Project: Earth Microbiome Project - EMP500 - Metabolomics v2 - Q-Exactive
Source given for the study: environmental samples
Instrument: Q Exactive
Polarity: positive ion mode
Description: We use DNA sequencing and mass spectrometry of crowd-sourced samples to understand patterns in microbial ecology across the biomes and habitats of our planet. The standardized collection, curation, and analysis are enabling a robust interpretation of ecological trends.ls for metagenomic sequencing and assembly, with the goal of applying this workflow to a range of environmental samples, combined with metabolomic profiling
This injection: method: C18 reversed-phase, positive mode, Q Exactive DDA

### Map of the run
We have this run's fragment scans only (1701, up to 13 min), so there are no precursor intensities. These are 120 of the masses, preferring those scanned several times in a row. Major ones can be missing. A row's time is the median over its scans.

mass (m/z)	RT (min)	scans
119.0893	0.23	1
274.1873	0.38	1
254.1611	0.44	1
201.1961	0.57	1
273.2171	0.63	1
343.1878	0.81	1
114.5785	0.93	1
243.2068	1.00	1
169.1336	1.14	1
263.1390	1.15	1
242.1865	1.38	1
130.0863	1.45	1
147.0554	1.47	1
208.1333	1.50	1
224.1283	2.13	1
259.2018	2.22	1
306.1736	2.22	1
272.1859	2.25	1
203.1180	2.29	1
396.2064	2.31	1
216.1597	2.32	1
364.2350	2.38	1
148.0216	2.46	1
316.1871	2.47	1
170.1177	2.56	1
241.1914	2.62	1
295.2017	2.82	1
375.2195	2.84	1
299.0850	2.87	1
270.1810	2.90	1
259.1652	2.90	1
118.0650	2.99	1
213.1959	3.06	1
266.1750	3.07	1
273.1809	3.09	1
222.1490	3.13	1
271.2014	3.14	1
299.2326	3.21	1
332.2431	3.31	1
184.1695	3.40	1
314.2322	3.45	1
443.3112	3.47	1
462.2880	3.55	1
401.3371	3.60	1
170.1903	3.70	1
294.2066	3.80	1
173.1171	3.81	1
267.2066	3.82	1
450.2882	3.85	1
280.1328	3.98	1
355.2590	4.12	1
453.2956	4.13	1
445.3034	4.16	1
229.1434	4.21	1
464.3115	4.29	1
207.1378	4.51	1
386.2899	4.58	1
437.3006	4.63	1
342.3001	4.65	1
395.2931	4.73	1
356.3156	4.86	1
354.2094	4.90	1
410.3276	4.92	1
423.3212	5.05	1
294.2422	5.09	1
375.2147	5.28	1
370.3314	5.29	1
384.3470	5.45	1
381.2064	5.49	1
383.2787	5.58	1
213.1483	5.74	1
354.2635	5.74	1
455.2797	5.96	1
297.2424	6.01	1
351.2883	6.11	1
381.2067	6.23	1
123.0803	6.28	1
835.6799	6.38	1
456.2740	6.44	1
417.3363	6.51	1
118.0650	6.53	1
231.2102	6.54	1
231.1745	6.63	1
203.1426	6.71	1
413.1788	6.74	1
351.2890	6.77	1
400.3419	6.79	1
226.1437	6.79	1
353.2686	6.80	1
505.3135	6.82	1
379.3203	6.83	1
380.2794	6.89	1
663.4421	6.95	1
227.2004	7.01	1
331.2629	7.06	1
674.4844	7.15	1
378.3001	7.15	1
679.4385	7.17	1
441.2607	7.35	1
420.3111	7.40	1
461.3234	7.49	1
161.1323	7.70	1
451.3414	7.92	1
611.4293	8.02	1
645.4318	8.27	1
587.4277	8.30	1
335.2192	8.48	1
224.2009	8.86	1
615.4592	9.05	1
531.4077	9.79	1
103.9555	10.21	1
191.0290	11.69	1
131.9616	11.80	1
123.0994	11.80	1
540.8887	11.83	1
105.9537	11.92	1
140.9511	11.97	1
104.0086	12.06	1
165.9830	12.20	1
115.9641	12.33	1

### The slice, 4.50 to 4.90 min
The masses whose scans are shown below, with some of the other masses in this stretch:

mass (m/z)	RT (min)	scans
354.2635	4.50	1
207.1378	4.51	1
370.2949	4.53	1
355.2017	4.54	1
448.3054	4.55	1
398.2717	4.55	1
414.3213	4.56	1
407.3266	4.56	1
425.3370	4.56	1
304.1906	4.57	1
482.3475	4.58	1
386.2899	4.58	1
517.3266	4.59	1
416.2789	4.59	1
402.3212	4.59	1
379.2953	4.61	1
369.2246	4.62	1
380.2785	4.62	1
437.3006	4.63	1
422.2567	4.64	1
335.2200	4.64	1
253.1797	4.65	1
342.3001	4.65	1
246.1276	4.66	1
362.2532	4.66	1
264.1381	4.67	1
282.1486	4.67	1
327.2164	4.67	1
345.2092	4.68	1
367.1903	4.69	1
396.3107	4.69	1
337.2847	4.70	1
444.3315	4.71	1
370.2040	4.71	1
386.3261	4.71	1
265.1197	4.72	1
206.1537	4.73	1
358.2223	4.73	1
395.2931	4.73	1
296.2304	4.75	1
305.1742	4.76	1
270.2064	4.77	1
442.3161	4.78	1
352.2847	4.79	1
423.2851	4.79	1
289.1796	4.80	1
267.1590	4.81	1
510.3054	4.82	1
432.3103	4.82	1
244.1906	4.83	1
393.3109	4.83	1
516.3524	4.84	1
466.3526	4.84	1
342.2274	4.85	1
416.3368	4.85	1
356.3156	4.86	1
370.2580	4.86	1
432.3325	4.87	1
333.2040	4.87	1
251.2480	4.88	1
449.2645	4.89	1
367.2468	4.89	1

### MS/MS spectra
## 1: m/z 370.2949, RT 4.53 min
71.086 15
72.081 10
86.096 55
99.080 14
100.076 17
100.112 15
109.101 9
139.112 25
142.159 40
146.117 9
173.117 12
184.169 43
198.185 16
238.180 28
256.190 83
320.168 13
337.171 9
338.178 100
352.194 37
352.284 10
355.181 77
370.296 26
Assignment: Ion formula probably C21H40NO4+.
Assigned peaks:
71.086 C5H11+
72.081 C4H10N+
86.096 C5H12N+
99.080 C6H11O+
100.076 C5H10NO+
100.112 C6H14N+
109.101 C8H13+
139.112 C9H15O+
142.159 C9H20N+
146.117 C7H16NO2+
173.117 C9H17O3+ loss of C12H23NO
184.169 C11H22NO+ loss of C10H18O3
198.185 C12H24NO+ loss of C9H16O3
238.180 C14H24NO2+ loss of C7H16O2
256.190 C14H26NO3+ loss of C7H14O
352.284 C21H38NO3+ loss of H2O
370.296 precursor

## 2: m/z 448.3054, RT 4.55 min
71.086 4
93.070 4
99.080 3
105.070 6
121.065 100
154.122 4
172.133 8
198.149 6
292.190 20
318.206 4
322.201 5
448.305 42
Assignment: Ion formula C26H42NO5+; adduct and structure open.
Assigned peaks:
71.086 C5H11+
93.070 C7H9+
105.070 C8H9+
121.065 C8H9O+
172.133 C9H18NO2+
198.149 C11H20NO2+
292.190 C17H26NO3+ loss of C9H16O2
318.206 C19H28NO3+ loss of C7H14O2
322.201 C18H28NO4+ loss of C8H14O
448.305 precursor

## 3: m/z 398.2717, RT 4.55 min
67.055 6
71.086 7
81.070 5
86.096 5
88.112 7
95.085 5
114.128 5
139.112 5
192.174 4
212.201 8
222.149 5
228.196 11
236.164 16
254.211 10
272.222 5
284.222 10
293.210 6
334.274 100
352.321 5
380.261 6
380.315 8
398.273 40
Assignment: Best formula C22H39NO3S as [M+H]+; not identified further.
Assigned peaks:
67.055 C5H7+
71.086 C5H11+
81.070 C6H9+
86.096 C5H12N+
88.112 C5H14N+
95.085 C7H11+
114.128 C7H16N+
139.112 C9H15O+
192.174 C13H22N+
212.201 C13H26NO+ loss of C9H14O2S
222.149 C13H20NO2+ loss of C9H20OS
228.196 C13H26NO2+ loss of C9H14OS
236.164 C14H22NO2+ loss of C8H18OS
254.211 C15H28NO2+ loss of C7H12OS
272.222 C15H30NO3+ loss of C7H10S
284.222 C16H30NO3+ loss of C6H10S
293.210 C18H29O3+ loss of C4H11NS
334.274 C21H36NO2+ loss of CH4OS
380.261 C22H38NO2S+ loss of H2O
398.273 precursor

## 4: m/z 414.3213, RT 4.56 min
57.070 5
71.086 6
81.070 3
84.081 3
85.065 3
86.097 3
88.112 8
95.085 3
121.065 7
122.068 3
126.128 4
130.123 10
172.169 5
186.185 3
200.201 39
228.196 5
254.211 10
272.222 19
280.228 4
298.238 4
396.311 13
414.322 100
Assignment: Ion C23H44NO5+, likely [M+H]+ of C23H43NO5; structure open.
Assigned peaks:
57.070 C4H9+
71.086 C5H11+
81.070 C6H9+
84.081 C5H10N+
85.065 C5H9O+
86.097 C5H12N+
88.112 C5H14N+
95.085 C7H11+
121.065 C8H9O+
126.128 C8H16N+
130.123 C7H16NO+
172.169 C10H22NO+
186.185 C11H24NO+
200.201 C12H26NO+
228.196 C13H26NO2+ loss of C10H18O3
254.211 C15H28NO2+ loss of C8H16O3
272.222 C15H30NO3+ loss of C8H14O2
280.228 C17H30NO2+ loss of C6H14O3
298.238 C17H32NO3+ loss of C6H12O2
396.311 C23H42NO4+ loss of H2O
414.322 precursor

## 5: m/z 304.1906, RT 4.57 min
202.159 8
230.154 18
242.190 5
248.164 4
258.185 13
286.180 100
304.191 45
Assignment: Ion formula C18H26NO3+; adduct and structure open.
Assigned peaks:
202.159 C14H20N+ loss of C4H6O3
230.154 C15H20NO+ loss of C3H6O2
242.190 C17H24N+ loss of CH2O3
258.185 C17H24NO+ loss of CH2O2
286.180 C18H24NO2+ loss of H2O
304.191 precursor

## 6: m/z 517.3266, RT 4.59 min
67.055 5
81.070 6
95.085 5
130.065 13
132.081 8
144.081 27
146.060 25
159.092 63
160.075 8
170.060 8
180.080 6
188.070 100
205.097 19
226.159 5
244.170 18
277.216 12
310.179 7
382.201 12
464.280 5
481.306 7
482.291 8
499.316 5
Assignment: Ion C29H45N2O6+, likely [M+H]+ of C29H44N2O6; structure open.
Assigned peaks:
67.055 C5H7+
81.070 C6H9+
95.085 C7H11+
130.065 C9H8N+
132.081 C9H10N+
144.081 C10H10N+
146.060 C9H8NO+
159.092 C10H11N2+
160.075 C10H10NO+
170.060 C11H8NO+
180.080 C13H10N+
188.070 C11H10NO2+
205.097 C11H13N2O2+
226.159 C16H20N+
244.170 C16H22NO+
277.216 C18H29O2+
310.179 C20H24NO2+
464.280 C29H38NO4+ loss of 2 H2O + NH3
481.306 C29H41N2O4+ loss of 2 H2O
482.291 C29H40NO5+ loss of H2O + NH3
499.316 C29H43N2O5+ loss of H2O

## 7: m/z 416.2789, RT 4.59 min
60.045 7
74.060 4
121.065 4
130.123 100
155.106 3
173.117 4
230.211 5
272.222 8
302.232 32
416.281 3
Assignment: Ion C25H38NO4+, likely [M+H]+ of C25H37NO4; structure open.
Assigned peaks:
60.045 C2H6NO+
74.060 C3H8NO+
130.123 C7H16NO+
173.117 C9H17O3+
230.211 C13H28NO2+ loss of C12H10O2
272.222 C15H30NO3+ loss of C10H8O
302.232 C16H32NO4+ loss of C9H6
416.281 precursor

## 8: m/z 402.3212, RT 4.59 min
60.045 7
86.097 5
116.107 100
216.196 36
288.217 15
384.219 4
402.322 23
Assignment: Ion formula probably C22H44NO5+. This ion alone may not settle the call.
Assigned peaks:
60.045 C2H6NO+
86.097 C5H12N+
116.107 C6H14NO+
216.196 C12H26NO2+ loss of C10H18O3
288.217 C15H30NO4+ loss of C7H14O
402.322 precursor

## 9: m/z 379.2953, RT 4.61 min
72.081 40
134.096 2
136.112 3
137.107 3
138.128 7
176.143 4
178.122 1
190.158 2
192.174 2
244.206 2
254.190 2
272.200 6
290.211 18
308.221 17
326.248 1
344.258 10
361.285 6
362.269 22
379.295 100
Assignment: Ion C22H39N2O3+, likely [M+H]+ of C22H38N2O3; structure open.
Assigned peaks:
72.081 C4H10N+
134.096 C9H12N+
136.112 C9H14N+
137.107 C8H13N2+
138.128 C9H16N+
176.143 C12H18N+
190.158 C13H20N+ loss of C9H19NO3
192.174 C13H22N+ loss of C9H17NO3
290.211 C18H28NO2+ loss of C4H11NO
308.221 C18H30NO3+ loss of C4H9N
344.258 C22H34NO2+ loss of H2O + NH3
361.285 C22H37N2O2+ loss of H2O
362.269 C22H36NO3+ loss of NH3
379.295 precursor

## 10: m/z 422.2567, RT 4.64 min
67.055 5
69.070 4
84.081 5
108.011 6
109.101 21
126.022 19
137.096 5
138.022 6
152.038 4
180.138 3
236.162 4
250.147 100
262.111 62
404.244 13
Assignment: Ion C20H40NO6S+, likely [M+H]+ of C20H39NO6S; structure open.
Assigned peaks:
67.055 C5H7+
84.081 C5H10N+
108.011 C2H6NO2S+
109.101 C8H13+
126.022 C2H8NO3S+
137.096 C9H13O+
138.022 C3H8NO3S+
250.147 C11H24NO3S+ loss of C9H16O3
262.111 C11H20NO4S+ loss of C9H20O2

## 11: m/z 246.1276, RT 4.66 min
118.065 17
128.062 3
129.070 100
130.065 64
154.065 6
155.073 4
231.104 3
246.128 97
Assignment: Ion formula C18H16N+; adduct and structure open.
Assigned peaks:
118.065 C8H8N+ loss of C10H8
129.070 C10H9+ loss of C8H7N
130.065 C9H8N+ loss of C9H8
154.065 C11H8N+ loss of C7H8
246.128 precursor

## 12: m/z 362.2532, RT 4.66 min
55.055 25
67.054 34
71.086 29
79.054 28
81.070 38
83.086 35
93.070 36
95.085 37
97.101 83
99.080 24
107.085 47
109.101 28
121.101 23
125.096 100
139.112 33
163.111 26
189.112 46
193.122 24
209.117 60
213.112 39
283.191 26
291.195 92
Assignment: Ion C18H36NO6+, likely [M+NH4]+ of C18H32O6; structure open.
Assigned peaks:
55.055 C4H7+
67.054 C5H7+
71.086 C5H11+
79.054 C6H7+
81.070 C6H9+
83.086 C6H11+
93.070 C7H9+
95.085 C7H11+
97.101 C7H13+
99.080 C6H11O+
107.085 C8H11+
109.101 C8H13+
125.096 C8H13O+
139.112 C9H15O+
163.111 C11H15O+
189.112 C9H17O4+ loss of C9H19NO2
193.122 C12H17O2+
283.191 C16H27O4+
291.195 C18H27O3+

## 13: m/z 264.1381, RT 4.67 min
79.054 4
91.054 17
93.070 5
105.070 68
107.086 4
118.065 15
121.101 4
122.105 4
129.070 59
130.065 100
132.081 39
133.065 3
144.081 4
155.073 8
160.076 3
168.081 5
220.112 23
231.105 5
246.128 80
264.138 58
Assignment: Ion formula C18H18NO+; adduct and structure open. Likely class: Indoles and derivatives.
Assigned peaks:
91.054 C7H7+ loss of C11H11NO
93.070 C7H9+ loss of C11H9NO
105.070 C8H9+ loss of C10H9NO
118.065 C8H8N+ loss of C10H10O
129.070 C10H9+ loss of C8H9NO
130.065 C9H8N+ loss of C9H10O
132.081 C9H10N+ loss of C9H8O
144.081 C10H10N+ loss of C8H8O
168.081 C12H10N+ loss of C6H8O
220.112 C16H14N+ loss of C2H4O
246.128 C18H16N+ loss of H2O
264.138 precursor

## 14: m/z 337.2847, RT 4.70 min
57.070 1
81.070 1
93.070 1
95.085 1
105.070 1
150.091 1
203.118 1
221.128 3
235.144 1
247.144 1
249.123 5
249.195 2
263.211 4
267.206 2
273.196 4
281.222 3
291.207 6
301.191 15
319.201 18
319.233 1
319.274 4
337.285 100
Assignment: Losses from the precursor: H2O to 319.274, C4H8 to 281.222. Fragments with one fitting formula: 150.091 C9H12NO+, 95.085 C7H11+, 93.070 C7H9+, 81.070 C6H9+. No formula scored well. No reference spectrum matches.

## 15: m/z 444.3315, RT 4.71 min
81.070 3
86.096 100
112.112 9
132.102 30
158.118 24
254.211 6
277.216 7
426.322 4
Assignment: Ion formula C24H46NO6+; adduct and structure open. Likely class: Carboxylic acids and derivatives.
Assigned peaks:
86.096 C5H12N+
112.112 C7H14N+
132.102 C6H14NO2+
158.118 C8H16NO2+
254.211 C15H28NO2+ loss of C9H18O4

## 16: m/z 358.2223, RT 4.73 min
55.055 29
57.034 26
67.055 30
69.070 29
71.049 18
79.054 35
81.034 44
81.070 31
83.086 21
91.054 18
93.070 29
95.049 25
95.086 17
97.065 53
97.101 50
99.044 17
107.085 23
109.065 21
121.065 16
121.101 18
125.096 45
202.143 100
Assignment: Ion formula C18H32NO6+; adduct and structure open.
Assigned peaks:
55.055 C4H7+
57.034 C3H5O+
67.055 C5H7+
69.070 C5H9+
71.049 C4H7O+
79.054 C6H7+
81.034 C5H5O+
81.070 C6H9+
83.086 C6H11+
91.054 C7H7+
93.070 C7H9+
95.049 C6H7O+
95.086 C7H11+
97.065 C6H9O+
97.101 C7H13+
99.044 C5H7O2+
107.085 C8H11+
109.065 C7H9O+
121.065 C8H9O+
125.096 C8H13O+
202.143 C10H20NO3+ loss of C8H12O3

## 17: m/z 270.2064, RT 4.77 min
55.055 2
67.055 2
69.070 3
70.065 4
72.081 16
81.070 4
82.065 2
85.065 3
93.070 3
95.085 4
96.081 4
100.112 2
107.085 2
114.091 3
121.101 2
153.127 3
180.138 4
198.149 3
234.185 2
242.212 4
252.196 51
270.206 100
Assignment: Ion formula C15H28NO3+; adduct and structure open.
Assigned peaks:
55.055 C4H7+
67.055 C5H7+
69.070 C5H9+
70.065 C4H8N+
72.081 C4H10N+ loss of C11H18O3
81.070 C6H9+ loss of C9H19NO3
82.065 C5H8N+ loss of C10H20O3
85.065 C5H9O+ loss of C10H19NO2
93.070 C7H9+ loss of C8H19NO3
95.085 C7H11+ loss of C8H17NO3
96.081 C6H10N+ loss of C9H18O3
100.112 C6H14N+ loss of C9H14O3
107.085 C8H11+ loss of C7H17NO3
114.091 C6H12NO+ loss of C9H16O2
153.127 C10H17O+ loss of C5H11NO2
180.138 C11H18NO+ loss of C4H10O2
198.149 C11H20NO2+ loss of C4H8O
234.185 C15H24NO+ loss of 2 H2O
242.212 C14H28NO2+ loss of CO
252.196 C15H26NO2+ loss of H2O
270.206 precursor

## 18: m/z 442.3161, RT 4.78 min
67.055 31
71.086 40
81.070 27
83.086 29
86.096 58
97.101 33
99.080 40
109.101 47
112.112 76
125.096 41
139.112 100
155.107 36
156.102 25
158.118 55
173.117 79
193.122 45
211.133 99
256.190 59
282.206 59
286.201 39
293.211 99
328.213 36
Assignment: Ion formula C24H44NO6+; adduct and structure open. Likely class: Carboxylic acids and derivatives.
Assigned peaks:
67.055 C5H7+
71.086 C5H11+
81.070 C6H9+
83.086 C6H11+
86.096 C5H12N+
97.101 C7H13+
99.080 C6H11O+
109.101 C8H13+
112.112 C7H14N+
125.096 C8H13O+
139.112 C9H15O+
155.107 C9H15O2+
156.102 C8H14NO2+
158.118 C8H16NO2+
173.117 C9H17O3+
193.122 C12H17O2+
211.133 C12H19O3+
256.190 C14H26NO3+ loss of C10H18O3
282.206 C16H28NO3+ loss of C8H16O3
286.201 C15H28NO4+ loss of C9H16O2
293.211 C18H29O3+ loss of C6H15NO3

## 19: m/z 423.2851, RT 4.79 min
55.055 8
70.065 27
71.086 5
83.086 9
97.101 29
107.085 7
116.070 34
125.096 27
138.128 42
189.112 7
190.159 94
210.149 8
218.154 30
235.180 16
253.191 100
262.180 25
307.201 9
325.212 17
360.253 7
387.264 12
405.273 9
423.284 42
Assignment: Ion formula probably C23H39N2O5+.
Assigned peaks:
55.055 C4H7+
70.065 C4H8N+
71.086 C5H11+
83.086 C6H11+
97.101 C7H13+
107.085 C8H11+
116.070 C5H10NO2+
125.096 C8H13O+
138.128 C9H16N+
189.112 C9H17O4+
190.159 C13H20N+
210.149 C12H20NO2+
218.154 C14H20NO+
235.180 C14H23N2O+ loss of C9H16O4
253.191 C14H25N2O2+ loss of C9H14O3
262.180 C16H24NO2+ loss of C7H15NO3
307.201 C17H27N2O3+ loss of C6H12O2
325.212 C17H29N2O4+ loss of C6H10O
360.253 C22H34NO3+ loss of CH5NO2
387.264 C23H35N2O3+ loss of 2 H2O
405.273 C23H37N2O4+ loss of H2O
423.284 precursor

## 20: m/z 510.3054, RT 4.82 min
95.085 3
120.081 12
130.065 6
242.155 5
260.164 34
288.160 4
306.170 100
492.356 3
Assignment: Formula candidates: C27H44NO8+, score 0.73. If C27H44NO8+: peaks explained: 306.170 C17H24NO4+, 288.160 C17H22NO3+, 260.164 C16H22NO2+, 130.065 C9H8N+, 120.081 C8H10N+. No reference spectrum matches.

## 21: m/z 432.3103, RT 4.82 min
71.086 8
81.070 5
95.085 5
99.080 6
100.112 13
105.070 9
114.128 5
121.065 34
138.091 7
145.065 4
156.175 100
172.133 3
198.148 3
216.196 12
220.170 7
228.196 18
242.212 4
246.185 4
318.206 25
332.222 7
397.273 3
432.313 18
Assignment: Ion formula C26H42NO4+; adduct and structure open.
Assigned peaks:
71.086 C5H11+
81.070 C6H9+
95.085 C7H11+
99.080 C6H11O+
100.112 C6H14N+
105.070 C8H9+
114.128 C7H16N+
121.065 C8H9O+
138.091 C8H12NO+
156.175 C10H22N+
216.196 C12H26NO2+
220.170 C14H22NO+
228.196 C13H26NO2+
242.212 C14H28NO2+ loss of C12H14O2
246.185 C16H24NO+ loss of C10H18O3
318.206 C19H28NO3+ loss of C7H14O
332.222 C20H30NO3+ loss of C6H12O
432.313 precursor

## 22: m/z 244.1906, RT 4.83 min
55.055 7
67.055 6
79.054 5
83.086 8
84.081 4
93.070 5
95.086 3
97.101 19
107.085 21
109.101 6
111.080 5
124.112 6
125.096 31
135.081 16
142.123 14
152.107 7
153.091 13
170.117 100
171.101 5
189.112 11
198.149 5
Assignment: Ion C13H26NO3+, likely [M+H]+ of C13H25NO3; structure open.
Assigned peaks:
55.055 C4H7+ loss of C9H19NO3
67.055 C5H7+ loss of C8H19NO3
79.054 C6H7+
83.086 C6H11+ loss of C7H15NO3
84.081 C5H10N+ loss of C8H16O3
93.070 C7H9+
97.101 C7H13+ loss of C6H13NO3
107.085 C8H11+
109.101 C8H13+ loss of C5H13NO3
111.080 C7H11O+ loss of C6H15NO2
124.112 C8H14N+ loss of C5H12O3
125.096 C8H13O+ loss of C5H13NO2
142.123 C8H16NO+ loss of C5H10O2
170.117 C9H16NO2+ loss of C4H10O
171.101 C9H15O3+ loss of C4H11N
198.149 C11H20NO2+ loss of C2H6O

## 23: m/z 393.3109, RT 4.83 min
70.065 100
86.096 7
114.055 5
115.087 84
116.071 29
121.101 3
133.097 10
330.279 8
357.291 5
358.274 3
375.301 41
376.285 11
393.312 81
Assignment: Ion C23H41N2O3+, likely [M+H]+ of C23H40N2O3; structure open.
Assigned peaks:
70.065 C4H8N+
86.096 C5H12N+
114.055 C5H8NO2+
115.087 C5H11N2O+
116.071 C5H10NO2+
133.097 C5H13N2O2+
330.279 C22H36NO+ loss of CH5NO2
357.291 C23H37N2O+ loss of 2 H2O
375.301 C23H39N2O2+ loss of H2O
376.285 C23H38NO3+ loss of NH3
393.312 precursor

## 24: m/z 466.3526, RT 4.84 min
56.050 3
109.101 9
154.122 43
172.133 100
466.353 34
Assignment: Ion formula probably C27H48NO5+.
Assigned peaks:
109.101 C8H13+
154.122 C9H16NO+
172.133 C9H18NO2+
466.353 precursor

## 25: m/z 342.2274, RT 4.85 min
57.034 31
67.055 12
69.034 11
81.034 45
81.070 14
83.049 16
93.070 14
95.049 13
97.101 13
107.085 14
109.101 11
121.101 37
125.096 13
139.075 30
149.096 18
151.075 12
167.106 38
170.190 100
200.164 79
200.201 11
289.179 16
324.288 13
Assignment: Ion formula C18H32NO5+; adduct and structure open.
Assigned peaks:
57.034 C3H5O+
67.055 C5H7+
69.034 C4H5O+
81.034 C5H5O+
81.070 C6H9+
83.049 C5H7O+
93.070 C7H9+
95.049 C6H7O+
97.101 C7H13+
107.085 C8H11+
109.101 C8H13+
125.096 C8H13O+
139.075 C8H11O2+
149.096 C10H13O+ loss of C8H19NO4
151.075 C9H11O2+ loss of C9H21NO3
167.106 C10H15O2+ loss of C8H17NO3
170.190 C11H24N+ loss of C7H8O5
200.164 C11H22NO2+ loss of C7H10O3
200.201 C12H26NO+ loss of C6H6O4
289.179 C18H25O3+ loss of 2 H2O + NH3

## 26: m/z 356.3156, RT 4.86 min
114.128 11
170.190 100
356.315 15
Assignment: Ion formula probably C21H42NO3+.
Assigned peaks:
114.128 C7H16N+
170.190 C11H24N+ loss of C10H18O3
356.315 precursor

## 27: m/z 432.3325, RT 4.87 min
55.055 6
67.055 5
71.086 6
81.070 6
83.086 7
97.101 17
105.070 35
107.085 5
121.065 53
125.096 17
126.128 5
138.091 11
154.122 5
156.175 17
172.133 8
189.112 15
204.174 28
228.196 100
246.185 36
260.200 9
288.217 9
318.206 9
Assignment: Fragments with one fitting formula: 172.133 C9H18NO2+, 156.175 C10H22N+, 154.122 C9H16NO+, 138.091 C8H12NO+, 126.128 C8H16N+, 125.096 C8H13O+, 121.065 C8H9O+, 107.085 C8H11+, 105.070 C8H9+, 97.101 C7H13+, 83.086 C6H11+, 81.070 C6H9+, 71.086 C5H11+, 55.055 C4H7+. Formula candidates: C23H46NO6+, score 0.29. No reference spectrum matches.

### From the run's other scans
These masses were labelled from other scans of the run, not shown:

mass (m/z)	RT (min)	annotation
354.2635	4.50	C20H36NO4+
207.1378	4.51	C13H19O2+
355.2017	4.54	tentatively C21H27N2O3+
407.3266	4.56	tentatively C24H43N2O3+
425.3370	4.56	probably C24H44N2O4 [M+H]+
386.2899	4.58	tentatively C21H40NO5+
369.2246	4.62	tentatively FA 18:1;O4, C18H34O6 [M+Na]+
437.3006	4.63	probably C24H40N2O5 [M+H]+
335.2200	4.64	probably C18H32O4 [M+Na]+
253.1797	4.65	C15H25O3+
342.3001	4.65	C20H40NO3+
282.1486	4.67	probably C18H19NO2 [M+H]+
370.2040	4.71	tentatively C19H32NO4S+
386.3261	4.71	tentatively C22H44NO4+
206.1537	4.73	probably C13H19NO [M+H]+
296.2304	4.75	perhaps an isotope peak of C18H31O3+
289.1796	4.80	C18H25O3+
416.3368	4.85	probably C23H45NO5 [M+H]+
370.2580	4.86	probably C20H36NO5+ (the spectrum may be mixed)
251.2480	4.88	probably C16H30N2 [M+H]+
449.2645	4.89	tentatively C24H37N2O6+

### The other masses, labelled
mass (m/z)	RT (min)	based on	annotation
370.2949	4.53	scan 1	tentatively C21H40NO4+
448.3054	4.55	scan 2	C26H42NO5+
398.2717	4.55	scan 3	probably C22H39NO3S [M+H]+
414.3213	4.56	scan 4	probably C23H43NO5 [M+H]+
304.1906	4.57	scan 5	C18H26NO3+
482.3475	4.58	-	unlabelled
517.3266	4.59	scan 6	probably C29H44N2O6 [M+H]+
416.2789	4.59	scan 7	probably C25H37NO4 [M+H]+
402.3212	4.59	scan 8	tentatively C22H44NO5+
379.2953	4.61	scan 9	probably C22H38N2O3 [M+H]+
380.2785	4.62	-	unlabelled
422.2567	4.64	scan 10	probably C20H39NO6S [M+H]+
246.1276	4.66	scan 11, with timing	probably [M+H-2H2O]+ of the molecule that gives 282.1486 (C18H19NO2)
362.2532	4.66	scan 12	probably C18H32O6 [M+NH4]+
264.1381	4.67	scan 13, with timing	probably [M+H-H2O]+ of the molecule that gives 282.1486 (C18H19NO2)
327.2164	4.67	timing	probably [M+H-H2O]+ of the molecule that gives 362.2532 (C18H32O6)
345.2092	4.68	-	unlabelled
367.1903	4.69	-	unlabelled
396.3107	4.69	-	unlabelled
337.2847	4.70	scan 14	unlabelled
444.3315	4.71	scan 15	C24H46NO6+
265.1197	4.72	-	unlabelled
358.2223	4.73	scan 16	C18H32NO6+
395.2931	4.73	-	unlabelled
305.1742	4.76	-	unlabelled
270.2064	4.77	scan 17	C15H28NO3+
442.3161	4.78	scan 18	C24H44NO6+
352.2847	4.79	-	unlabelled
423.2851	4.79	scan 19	tentatively C23H39N2O5+
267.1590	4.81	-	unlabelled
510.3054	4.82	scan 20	unlabelled
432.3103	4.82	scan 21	C26H42NO4+
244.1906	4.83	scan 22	probably C13H25NO3 [M+H]+
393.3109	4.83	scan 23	probably C23H40N2O3 [M+H]+
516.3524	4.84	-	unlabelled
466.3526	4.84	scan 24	tentatively C27H48NO5+
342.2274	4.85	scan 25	C18H32NO5+
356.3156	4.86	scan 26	tentatively C21H42NO3+
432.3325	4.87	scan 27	unlabelled
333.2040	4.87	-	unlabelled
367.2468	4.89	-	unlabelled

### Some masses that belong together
- At 4.66 min, 2 masses probably come from one molecule, C18H32O6: 362.2532 [M+NH4]+ and 327.2164 [M+H-H2O]+.
- At 4.67 min, 3 masses probably come from one molecule, C18H19NO2: 282.1486 [M+H]+, 264.1381 [M+H-H2O]+ and 246.1276 [M+H-2H2O]+.